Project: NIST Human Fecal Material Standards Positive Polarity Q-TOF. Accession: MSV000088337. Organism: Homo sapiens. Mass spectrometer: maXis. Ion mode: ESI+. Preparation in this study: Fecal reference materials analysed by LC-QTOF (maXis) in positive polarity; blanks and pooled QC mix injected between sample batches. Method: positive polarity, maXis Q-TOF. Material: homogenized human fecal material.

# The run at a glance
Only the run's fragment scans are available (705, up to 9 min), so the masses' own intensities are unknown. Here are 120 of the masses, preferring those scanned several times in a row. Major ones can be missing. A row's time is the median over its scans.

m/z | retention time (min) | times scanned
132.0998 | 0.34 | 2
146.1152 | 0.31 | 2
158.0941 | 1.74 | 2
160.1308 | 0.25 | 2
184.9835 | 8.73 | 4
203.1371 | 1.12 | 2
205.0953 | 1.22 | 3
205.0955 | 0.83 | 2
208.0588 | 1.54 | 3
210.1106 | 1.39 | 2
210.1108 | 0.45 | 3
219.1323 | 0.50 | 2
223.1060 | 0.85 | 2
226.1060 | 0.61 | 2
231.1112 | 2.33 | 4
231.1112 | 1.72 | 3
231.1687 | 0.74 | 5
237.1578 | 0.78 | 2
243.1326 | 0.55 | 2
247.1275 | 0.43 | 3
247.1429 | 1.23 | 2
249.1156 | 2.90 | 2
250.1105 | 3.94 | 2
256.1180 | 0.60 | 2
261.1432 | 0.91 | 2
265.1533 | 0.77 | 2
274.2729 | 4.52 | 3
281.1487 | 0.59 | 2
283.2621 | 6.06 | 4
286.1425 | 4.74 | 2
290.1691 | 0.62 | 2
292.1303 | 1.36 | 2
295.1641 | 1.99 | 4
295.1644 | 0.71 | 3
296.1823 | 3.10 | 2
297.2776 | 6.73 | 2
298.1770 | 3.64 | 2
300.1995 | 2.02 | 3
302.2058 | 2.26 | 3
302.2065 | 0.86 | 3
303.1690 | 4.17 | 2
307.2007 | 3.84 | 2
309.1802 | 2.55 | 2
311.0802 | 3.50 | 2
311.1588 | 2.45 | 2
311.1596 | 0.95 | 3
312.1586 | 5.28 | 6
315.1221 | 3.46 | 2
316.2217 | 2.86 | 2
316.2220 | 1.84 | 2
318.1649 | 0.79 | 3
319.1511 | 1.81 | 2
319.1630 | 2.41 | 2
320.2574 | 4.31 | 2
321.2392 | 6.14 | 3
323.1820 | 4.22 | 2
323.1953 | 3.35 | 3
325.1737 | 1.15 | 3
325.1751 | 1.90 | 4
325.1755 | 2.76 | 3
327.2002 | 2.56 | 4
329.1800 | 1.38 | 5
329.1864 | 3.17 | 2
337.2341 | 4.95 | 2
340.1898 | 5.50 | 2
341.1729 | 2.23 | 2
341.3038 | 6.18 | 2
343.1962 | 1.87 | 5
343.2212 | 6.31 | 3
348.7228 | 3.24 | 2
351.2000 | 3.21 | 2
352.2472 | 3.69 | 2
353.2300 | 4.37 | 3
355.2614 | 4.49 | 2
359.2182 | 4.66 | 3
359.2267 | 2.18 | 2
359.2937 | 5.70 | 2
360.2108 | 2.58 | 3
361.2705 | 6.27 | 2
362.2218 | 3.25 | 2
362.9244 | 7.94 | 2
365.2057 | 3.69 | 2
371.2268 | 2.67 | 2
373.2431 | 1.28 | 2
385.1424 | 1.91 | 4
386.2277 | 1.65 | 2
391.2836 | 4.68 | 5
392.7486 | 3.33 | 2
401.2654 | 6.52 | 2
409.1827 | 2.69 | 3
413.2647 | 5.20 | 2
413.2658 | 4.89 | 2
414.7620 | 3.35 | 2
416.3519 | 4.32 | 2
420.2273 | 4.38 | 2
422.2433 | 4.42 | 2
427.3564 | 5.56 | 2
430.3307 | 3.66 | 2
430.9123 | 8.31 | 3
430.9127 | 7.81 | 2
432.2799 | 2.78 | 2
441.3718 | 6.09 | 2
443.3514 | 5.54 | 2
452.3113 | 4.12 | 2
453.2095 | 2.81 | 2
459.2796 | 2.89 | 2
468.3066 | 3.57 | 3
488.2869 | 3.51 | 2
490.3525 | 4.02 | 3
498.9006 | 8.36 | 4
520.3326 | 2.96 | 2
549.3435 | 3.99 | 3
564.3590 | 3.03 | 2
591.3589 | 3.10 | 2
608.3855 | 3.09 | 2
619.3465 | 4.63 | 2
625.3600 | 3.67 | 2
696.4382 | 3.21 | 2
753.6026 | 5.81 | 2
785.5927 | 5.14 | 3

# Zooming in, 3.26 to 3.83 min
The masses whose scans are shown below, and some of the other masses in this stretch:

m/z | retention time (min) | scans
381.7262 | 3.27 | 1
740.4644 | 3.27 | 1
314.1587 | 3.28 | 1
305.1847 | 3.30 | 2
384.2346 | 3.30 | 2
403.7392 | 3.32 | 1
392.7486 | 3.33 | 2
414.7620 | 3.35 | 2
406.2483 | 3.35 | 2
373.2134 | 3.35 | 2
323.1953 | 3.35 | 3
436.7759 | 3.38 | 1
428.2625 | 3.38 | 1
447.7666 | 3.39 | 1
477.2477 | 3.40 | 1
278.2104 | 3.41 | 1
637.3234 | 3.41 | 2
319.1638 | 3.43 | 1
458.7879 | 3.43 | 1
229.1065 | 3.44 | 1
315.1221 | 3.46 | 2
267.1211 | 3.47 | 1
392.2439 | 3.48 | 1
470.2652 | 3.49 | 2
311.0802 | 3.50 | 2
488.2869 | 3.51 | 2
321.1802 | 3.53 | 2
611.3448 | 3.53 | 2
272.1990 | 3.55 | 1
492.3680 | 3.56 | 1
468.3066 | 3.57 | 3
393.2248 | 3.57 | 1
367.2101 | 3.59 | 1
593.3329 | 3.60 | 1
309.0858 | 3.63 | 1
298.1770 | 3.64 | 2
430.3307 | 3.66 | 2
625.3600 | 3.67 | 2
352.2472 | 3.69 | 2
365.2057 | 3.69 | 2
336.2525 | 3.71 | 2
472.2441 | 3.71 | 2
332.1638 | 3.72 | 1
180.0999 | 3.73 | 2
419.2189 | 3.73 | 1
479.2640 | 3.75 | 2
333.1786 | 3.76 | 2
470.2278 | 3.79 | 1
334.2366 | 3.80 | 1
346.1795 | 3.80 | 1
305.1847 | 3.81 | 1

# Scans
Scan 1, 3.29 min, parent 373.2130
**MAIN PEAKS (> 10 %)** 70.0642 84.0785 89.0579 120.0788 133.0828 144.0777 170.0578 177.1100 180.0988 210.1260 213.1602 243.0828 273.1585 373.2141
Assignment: Small ions: 89.0579 C4H9O2+, 84.0785 C5H10N+, 70.0642 C4H8N+. Possible markers: 89.0579 (polyethylene glycol unit), 84.0785 (lysine or pipecolate immonium), 70.0642 (proline immonium).

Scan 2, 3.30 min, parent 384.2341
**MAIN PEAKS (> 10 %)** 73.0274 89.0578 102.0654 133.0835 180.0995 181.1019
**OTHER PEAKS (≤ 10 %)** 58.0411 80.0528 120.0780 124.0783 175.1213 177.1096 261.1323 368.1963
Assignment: Small ions: 89.0578 C4H9O2+, 73.0274 C3H5O2+. Possible markers: 89.0578 (polyethylene glycol unit).

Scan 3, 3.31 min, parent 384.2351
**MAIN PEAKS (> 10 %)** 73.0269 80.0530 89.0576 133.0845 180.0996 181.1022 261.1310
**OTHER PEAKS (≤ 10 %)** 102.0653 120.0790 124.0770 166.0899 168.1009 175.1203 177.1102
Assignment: Small ions: 89.0576 C4H9O2+, 73.0269 C3H5O2+. Possible markers: 89.0576 (polyethylene glycol unit).

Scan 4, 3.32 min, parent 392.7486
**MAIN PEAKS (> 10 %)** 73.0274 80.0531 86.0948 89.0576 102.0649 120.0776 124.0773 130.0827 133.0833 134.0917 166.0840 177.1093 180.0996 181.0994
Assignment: Small ions: 89.0576 C4H9O2+, 86.0948 C5H12N+, 73.0274 C3H5O2+. Possible markers: 89.0576 (polyethylene glycol unit), 86.0948 (leucine or isoleucine immonium).

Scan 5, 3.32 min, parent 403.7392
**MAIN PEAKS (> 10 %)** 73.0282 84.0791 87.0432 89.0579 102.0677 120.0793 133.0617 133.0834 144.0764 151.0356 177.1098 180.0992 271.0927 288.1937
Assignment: Small ions: 89.0579 C4H9O2+, 87.0432 C4H7O2+, 84.0791 C5H10N+, 73.0282 C3H5O2+. Possible markers: 89.0579 (polyethylene glycol unit), 84.0791 (lysine or pipecolate immonium).

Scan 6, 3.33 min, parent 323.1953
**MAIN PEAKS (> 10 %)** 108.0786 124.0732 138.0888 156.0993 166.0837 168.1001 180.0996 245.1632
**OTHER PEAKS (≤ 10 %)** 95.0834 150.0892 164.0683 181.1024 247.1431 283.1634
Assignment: Fragment formulas: 245.1632 C15H21N2O+, 180.0996 C10H14NO2+, 168.1001 C9H14NO2+, 166.0837 C9H12NO2+, 138.0888 C8H12NO+, 108.0786 C7H10N+. Tentative composition C17H27N2O4+. (p = 0.64)

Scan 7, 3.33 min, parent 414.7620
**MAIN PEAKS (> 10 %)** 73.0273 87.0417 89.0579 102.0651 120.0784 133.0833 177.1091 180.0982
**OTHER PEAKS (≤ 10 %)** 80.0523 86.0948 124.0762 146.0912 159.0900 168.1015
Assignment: Small ions: 89.0579 C4H9O2+, 87.0417 C4H7O2+, 86.0948 C5H12N+, 73.0273 C3H5O2+. Possible markers: 89.0579 (polyethylene glycol unit).

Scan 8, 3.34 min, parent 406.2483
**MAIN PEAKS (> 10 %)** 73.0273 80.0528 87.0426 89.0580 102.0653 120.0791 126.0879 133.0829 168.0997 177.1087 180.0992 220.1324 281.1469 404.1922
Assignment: Small ions: 89.0580 C4H9O2+, 87.0426 C4H7O2+, 73.0273 C3H5O2+. Possible markers: 89.0580 (polyethylene glycol unit).

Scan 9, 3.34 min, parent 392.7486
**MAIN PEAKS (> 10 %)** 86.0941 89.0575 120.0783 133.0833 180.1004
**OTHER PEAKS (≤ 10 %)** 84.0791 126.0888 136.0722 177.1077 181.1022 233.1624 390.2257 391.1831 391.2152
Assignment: Small ions: 89.0575 C4H9O2+, 86.0941 C5H12N+, 84.0791 C5H10N+. Possible markers: 89.0575 (polyethylene glycol unit), 86.0941 (leucine or isoleucine immonium).

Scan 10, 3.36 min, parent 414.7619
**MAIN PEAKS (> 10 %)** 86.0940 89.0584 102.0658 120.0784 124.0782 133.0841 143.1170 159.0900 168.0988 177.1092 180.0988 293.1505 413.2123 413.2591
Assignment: Small ions: 89.0584 C4H9O2+, 86.0940 C5H12N+. Possible markers: 89.0584 (polyethylene glycol unit), 86.0940 (leucine or isoleucine immonium).

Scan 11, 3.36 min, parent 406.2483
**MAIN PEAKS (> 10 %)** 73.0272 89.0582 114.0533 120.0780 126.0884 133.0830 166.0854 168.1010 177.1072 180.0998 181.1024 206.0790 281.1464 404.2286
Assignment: Small ions: 89.0582 C4H9O2+, 73.0272 C3H5O2+. Possible markers: 89.0582 (polyethylene glycol unit).

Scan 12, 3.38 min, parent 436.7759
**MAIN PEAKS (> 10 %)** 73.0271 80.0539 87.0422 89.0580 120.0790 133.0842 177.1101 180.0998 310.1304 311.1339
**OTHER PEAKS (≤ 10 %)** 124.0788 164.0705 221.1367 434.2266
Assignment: Small ions: 89.0580 C4H9O2+, 87.0422 C4H7O2+, 73.0271 C3H5O2+. Possible markers: 89.0580 (polyethylene glycol unit).

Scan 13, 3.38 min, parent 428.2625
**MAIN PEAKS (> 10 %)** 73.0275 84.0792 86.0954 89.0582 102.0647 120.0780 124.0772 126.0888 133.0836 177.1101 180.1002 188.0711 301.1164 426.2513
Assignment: Tentative composition C22H38NO7+. The call may need more than this one scan. (p = 0.59)

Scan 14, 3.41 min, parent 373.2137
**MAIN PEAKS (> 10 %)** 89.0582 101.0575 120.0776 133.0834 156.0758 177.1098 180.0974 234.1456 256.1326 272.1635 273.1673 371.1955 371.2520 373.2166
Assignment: Small ions: 89.0582 C4H9O2+. Possible markers: 89.0582 (polyethylene glycol unit).

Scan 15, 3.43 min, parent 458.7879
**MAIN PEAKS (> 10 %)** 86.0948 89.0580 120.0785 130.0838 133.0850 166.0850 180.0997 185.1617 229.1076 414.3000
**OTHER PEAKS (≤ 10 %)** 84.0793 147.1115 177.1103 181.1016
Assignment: Small ions: 89.0580 C4H9O2+, 86.0948 C5H12N+, 84.0793 C5H10N+. Possible markers: 86.0948 (leucine or isoleucine immonium).

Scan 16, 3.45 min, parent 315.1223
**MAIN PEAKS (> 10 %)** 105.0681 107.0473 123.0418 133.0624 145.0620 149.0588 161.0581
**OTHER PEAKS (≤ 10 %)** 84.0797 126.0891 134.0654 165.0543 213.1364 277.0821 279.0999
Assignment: Fragment formulas: 133.0624 C9H9O+, 123.0418 C7H7O2+, 107.0473 C7H7O+. Likely formula C18H18O5 ([M+H]+, ion C18H19O5+). (p = 0.94). Likely class: Furanoid lignans.
Ranked candidates for C18H18O5 [M+H]+:
- 5-Hydroxyenterolactone, O=C1OCC(Cc2cccc(O)c2)C1Cc1cc(O)cc(O)c1, p=0.26
- 4'-Hydroxyenterolactone, O=C1OCC(Cc2ccc(O)c(O)c2)C1Cc1cccc(O)c1, p=0.10
- 4-Hydroxyenterolactone, O=C1OCC(Cc2cccc(O)c2)C1Cc1ccc(O)c(O)c1, p=0.08
- 6'-Hydroxyenterolactone, O=C1OCC(Cc2cc(O)ccc2O)C1Cc1cccc(O)c1, p=0.04
- 6-Hydroxyenterolactone, O=C1OCC(Cc2cccc(O)c2)C1Cc1cc(O)ccc1O, p=0.04
- something else, p=0.48

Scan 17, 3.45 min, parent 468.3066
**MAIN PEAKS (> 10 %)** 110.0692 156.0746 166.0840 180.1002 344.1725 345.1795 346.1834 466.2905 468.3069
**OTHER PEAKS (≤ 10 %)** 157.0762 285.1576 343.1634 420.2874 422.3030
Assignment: Tentative composition C24H42N3O6+. This scan alone may not settle the call.

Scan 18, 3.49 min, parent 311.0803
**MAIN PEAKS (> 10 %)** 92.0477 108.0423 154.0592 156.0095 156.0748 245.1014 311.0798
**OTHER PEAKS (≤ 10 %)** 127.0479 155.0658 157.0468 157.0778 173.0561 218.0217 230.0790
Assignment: Peaks explained: 156.0748 C6H10N3O2+, 108.0423 C6H6NO+. Likely Sulfadimethoxine, COc1cc(NS(=O)(=O)c2ccc(N)cc2)nc(OC)n1 (C12H14N4O4S, [M+H]+). (p = 0.79).
Ranked candidates for C12H14N4O4S [M+H]+:
- Sulfadimethoxine, COc1cc(NS(=O)(=O)c2ccc(N)cc2)nc(OC)n1, p=0.79
- sulphamoprine, COc1cc(OC)nc(NS(=O)(=O)c2ccc(N)cc2)n1, p=0.09
- Sulfadoxine, COc1ncnc(NS(=O)(=O)c2ccc(N)cc2)c1OC, p=0.05
- something else, p=0.07

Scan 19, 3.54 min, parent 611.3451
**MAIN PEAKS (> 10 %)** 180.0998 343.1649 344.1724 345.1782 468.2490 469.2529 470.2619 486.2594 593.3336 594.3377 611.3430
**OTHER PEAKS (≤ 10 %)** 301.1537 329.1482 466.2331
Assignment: Losses from the precursor: H2O to 593.3336. Formula candidates: C38H47N2O5+ 0.28.

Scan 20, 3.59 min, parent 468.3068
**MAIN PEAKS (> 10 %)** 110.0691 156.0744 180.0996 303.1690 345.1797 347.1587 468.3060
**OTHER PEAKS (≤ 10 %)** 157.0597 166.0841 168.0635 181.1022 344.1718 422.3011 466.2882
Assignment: Tentative composition C24H42N3O6+. (p = 0.77)

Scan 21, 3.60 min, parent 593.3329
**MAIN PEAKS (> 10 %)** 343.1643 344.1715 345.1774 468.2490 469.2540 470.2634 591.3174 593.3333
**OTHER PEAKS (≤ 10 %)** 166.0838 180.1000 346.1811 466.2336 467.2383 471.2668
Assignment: Assigned ions: 469.2540 C28H37O6+, 466.2336 C31H32NO3+, 344.1715 C22H22N3O+. Likely formula C33H44N4O6 ([M+H]+, ion C33H45N4O6+). (p = 0.88). Likely class: Tetrapyrroles and derivatives.
Ranked candidates for C33H44N4O6 [M+H]+:
- CCC1=C(C)C(=O)NC1CC1=NC(=Cc2[nH]c(CC3NC(=O)C(CC)C3C)c(C)c2CCC(=O)O)C(CCC(=O)O)=C1C (in silico), p=0.12
- CCC=C(C)C(Cc1[nH]c(C=C2N=C(CC3NC(=O)C(C)=C3CC)C(C)=C2CCC(=O)O)c(CCC(=O)O)c1C)NC=O, p=0.04
- something else, p=0.84

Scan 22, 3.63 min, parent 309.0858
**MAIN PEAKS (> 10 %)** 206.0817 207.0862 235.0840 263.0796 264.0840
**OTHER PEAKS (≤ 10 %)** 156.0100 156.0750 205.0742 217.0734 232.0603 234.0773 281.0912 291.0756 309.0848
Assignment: Losses from the precursor: CH2O2 to 263.0796, C2H2O3 to 235.0840. Likely Flazin, O=C(O)c1cc2c([nH]c3ccccc32)c(-c2ccc(CO)o2)n1 (C17H12N2O4, [M+H]+). (p = 0.81).
Ranked candidates for C17H12N2O4 [M+H]+:
- Flazin, O=C(O)c1cc2c([nH]c3ccccc32)c(-c2ccc(CO)o2)n1, p=0.81
- something else, p=0.19

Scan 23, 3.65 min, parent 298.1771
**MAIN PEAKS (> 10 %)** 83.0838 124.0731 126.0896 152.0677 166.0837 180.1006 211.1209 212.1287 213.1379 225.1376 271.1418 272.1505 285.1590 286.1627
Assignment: Small ions: 83.0838 C6H11+.

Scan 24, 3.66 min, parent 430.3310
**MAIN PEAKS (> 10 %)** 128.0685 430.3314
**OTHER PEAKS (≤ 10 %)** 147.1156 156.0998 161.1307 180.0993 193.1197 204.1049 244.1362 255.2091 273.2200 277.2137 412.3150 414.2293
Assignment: Losses from the precursor: H2O to 412.3150. Assigned product ions: 273.2200 C19H29O+, 180.0993 C10H14NO2+, 161.1307 C12H17+, 156.0998 C8H14NO2+, 147.1156 C11H15+, 128.0685 C6H10NO2+. Tentative composition C27H44NO3+. (p = 0.80)

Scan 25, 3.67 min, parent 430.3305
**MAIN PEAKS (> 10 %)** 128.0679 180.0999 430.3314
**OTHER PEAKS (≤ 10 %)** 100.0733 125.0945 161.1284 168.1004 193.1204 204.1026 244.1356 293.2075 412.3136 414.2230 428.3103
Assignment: Fragments: 193.1204 C12H17O2+, 180.0999 C10H14NO2+, 128.0679 C6H10NO2+. Tentative composition C27H44NO3+. (p = 0.54)

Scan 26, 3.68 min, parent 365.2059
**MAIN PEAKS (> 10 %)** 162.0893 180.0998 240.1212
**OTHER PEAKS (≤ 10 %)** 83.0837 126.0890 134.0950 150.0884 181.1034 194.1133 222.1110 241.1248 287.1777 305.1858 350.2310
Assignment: Formula candidates: C19H29N2O5+ 0.22.

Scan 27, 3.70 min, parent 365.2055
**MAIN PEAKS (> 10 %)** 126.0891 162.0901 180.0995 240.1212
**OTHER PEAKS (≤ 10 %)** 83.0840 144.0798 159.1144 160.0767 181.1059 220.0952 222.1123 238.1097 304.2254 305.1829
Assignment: Small ions: 144.0798 C10H10N+, 83.0840 C6H11+. Formula candidates: C19H29N2O5+ 0.23.

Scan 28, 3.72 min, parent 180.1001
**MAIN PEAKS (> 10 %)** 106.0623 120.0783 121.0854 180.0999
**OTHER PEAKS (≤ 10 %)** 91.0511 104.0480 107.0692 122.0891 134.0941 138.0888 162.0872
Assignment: Likely formula C10H13NO2 ([M+H]+, ion C10H14NO2+). (p = 0.81)

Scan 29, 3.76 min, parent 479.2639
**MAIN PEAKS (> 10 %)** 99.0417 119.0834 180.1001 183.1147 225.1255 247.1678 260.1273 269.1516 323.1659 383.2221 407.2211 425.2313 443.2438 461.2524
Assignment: Losses from the precursor: H2O to 461.2524, 3 H2O to 425.2313. Peaks explained: 461.2524 C26H37O7+, 247.1678 C16H23O2+, 99.0417 C5H7O2+. Likely formula C26H38O8 ([M+H]+, ion C26H39O8+). (p = 0.82).
Ranked candidates for C26H38O8 [M+H]+:
- C=C1CC2C(C)(CCC(=O)O)C(C(C)(C)O)CCC2(C)C2C(=O)OC(C)(C(=O)OC)C(=O)C12C, p=0.19
- C=C1CC2C(C)(CCC(=O)O)C(C(C)(C)O)CCC2(C)C2(C(=O)OC)C(=O)C(C)(O)C(=O)C12C, p=0.04
- something else, p=0.77

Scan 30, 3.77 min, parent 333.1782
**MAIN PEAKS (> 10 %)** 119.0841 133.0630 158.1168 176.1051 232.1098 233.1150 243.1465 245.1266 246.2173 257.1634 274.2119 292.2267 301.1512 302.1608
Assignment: Losses from the precursor: CH4O to 301.1512. Likely formula C18H24N2O4 ([M+H]+, ion C18H25N2O4+). This scan alone may not settle the call. (p = 0.82)

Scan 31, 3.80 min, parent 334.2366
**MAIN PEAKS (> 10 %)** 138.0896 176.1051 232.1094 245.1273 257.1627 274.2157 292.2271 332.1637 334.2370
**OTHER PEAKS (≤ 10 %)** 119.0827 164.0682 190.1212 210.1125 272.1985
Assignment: Losses from the precursor: C2H4O2 to 274.2157. Assigned ions: 274.2157 C18H28NO+, 176.1051 C11H14NO+. Tentative composition C20H32NO3+.

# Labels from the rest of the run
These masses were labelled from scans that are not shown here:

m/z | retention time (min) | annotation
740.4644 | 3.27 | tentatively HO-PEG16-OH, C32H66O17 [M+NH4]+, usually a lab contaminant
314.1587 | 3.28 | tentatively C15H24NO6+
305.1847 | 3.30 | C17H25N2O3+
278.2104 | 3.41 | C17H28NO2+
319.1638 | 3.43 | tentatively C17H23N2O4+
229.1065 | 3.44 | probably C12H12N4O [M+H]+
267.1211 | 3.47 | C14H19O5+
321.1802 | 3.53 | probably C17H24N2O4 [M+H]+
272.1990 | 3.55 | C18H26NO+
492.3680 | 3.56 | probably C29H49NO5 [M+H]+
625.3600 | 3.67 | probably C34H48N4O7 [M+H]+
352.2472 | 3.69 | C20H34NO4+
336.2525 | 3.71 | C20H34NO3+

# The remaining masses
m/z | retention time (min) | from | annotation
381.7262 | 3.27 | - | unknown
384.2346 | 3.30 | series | probably an ethoxylated polymer, in a series with steps of C2H4O
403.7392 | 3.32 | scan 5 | unknown
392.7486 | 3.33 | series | probably an ethoxylated polymer, in a series with steps of C2H4O
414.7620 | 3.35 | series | probably an ethoxylated polymer, in a series with steps of C2H4O
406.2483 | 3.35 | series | probably an ethoxylated polymer, in a series with steps of C2H4O
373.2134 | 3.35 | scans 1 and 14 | unknown
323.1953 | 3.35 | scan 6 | tentatively C17H27N2O4+
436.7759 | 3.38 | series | probably an ethoxylated polymer, in a series with steps of C2H4O
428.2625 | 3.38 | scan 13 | tentatively C22H38NO7+, in a PEG-type series, so probably a contaminant
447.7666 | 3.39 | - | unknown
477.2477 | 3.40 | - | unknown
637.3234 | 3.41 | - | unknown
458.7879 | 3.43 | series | probably an ethoxylated polymer, in a series with steps of C2H4O
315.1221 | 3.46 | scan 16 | probably C18H18O5 [M+H]+
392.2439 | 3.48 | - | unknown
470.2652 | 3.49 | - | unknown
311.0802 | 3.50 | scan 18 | likely Sulfadimethoxine, C12H14N4O4S [M+H]+, often an added standard
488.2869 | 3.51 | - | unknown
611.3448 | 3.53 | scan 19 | unknown
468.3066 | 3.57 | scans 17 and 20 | tentatively C24H42N3O6+
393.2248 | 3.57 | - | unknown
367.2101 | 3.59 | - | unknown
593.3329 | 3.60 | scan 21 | probably C33H44N4O6 [M+H]+
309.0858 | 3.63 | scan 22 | likely Flazin, C17H12N2O4 [M+H]+
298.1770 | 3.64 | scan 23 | unknown
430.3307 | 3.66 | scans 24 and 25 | tentatively C27H44NO3+
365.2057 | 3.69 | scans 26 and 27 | unknown
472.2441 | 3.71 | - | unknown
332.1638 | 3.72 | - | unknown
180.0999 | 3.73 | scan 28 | probably C10H13NO2 [M+H]+
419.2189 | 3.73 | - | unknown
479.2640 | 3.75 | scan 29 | probably C26H38O8 [M+H]+
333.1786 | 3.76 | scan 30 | probably C18H24N2O4 [M+H]+
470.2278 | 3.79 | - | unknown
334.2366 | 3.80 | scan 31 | tentatively C20H32NO3+
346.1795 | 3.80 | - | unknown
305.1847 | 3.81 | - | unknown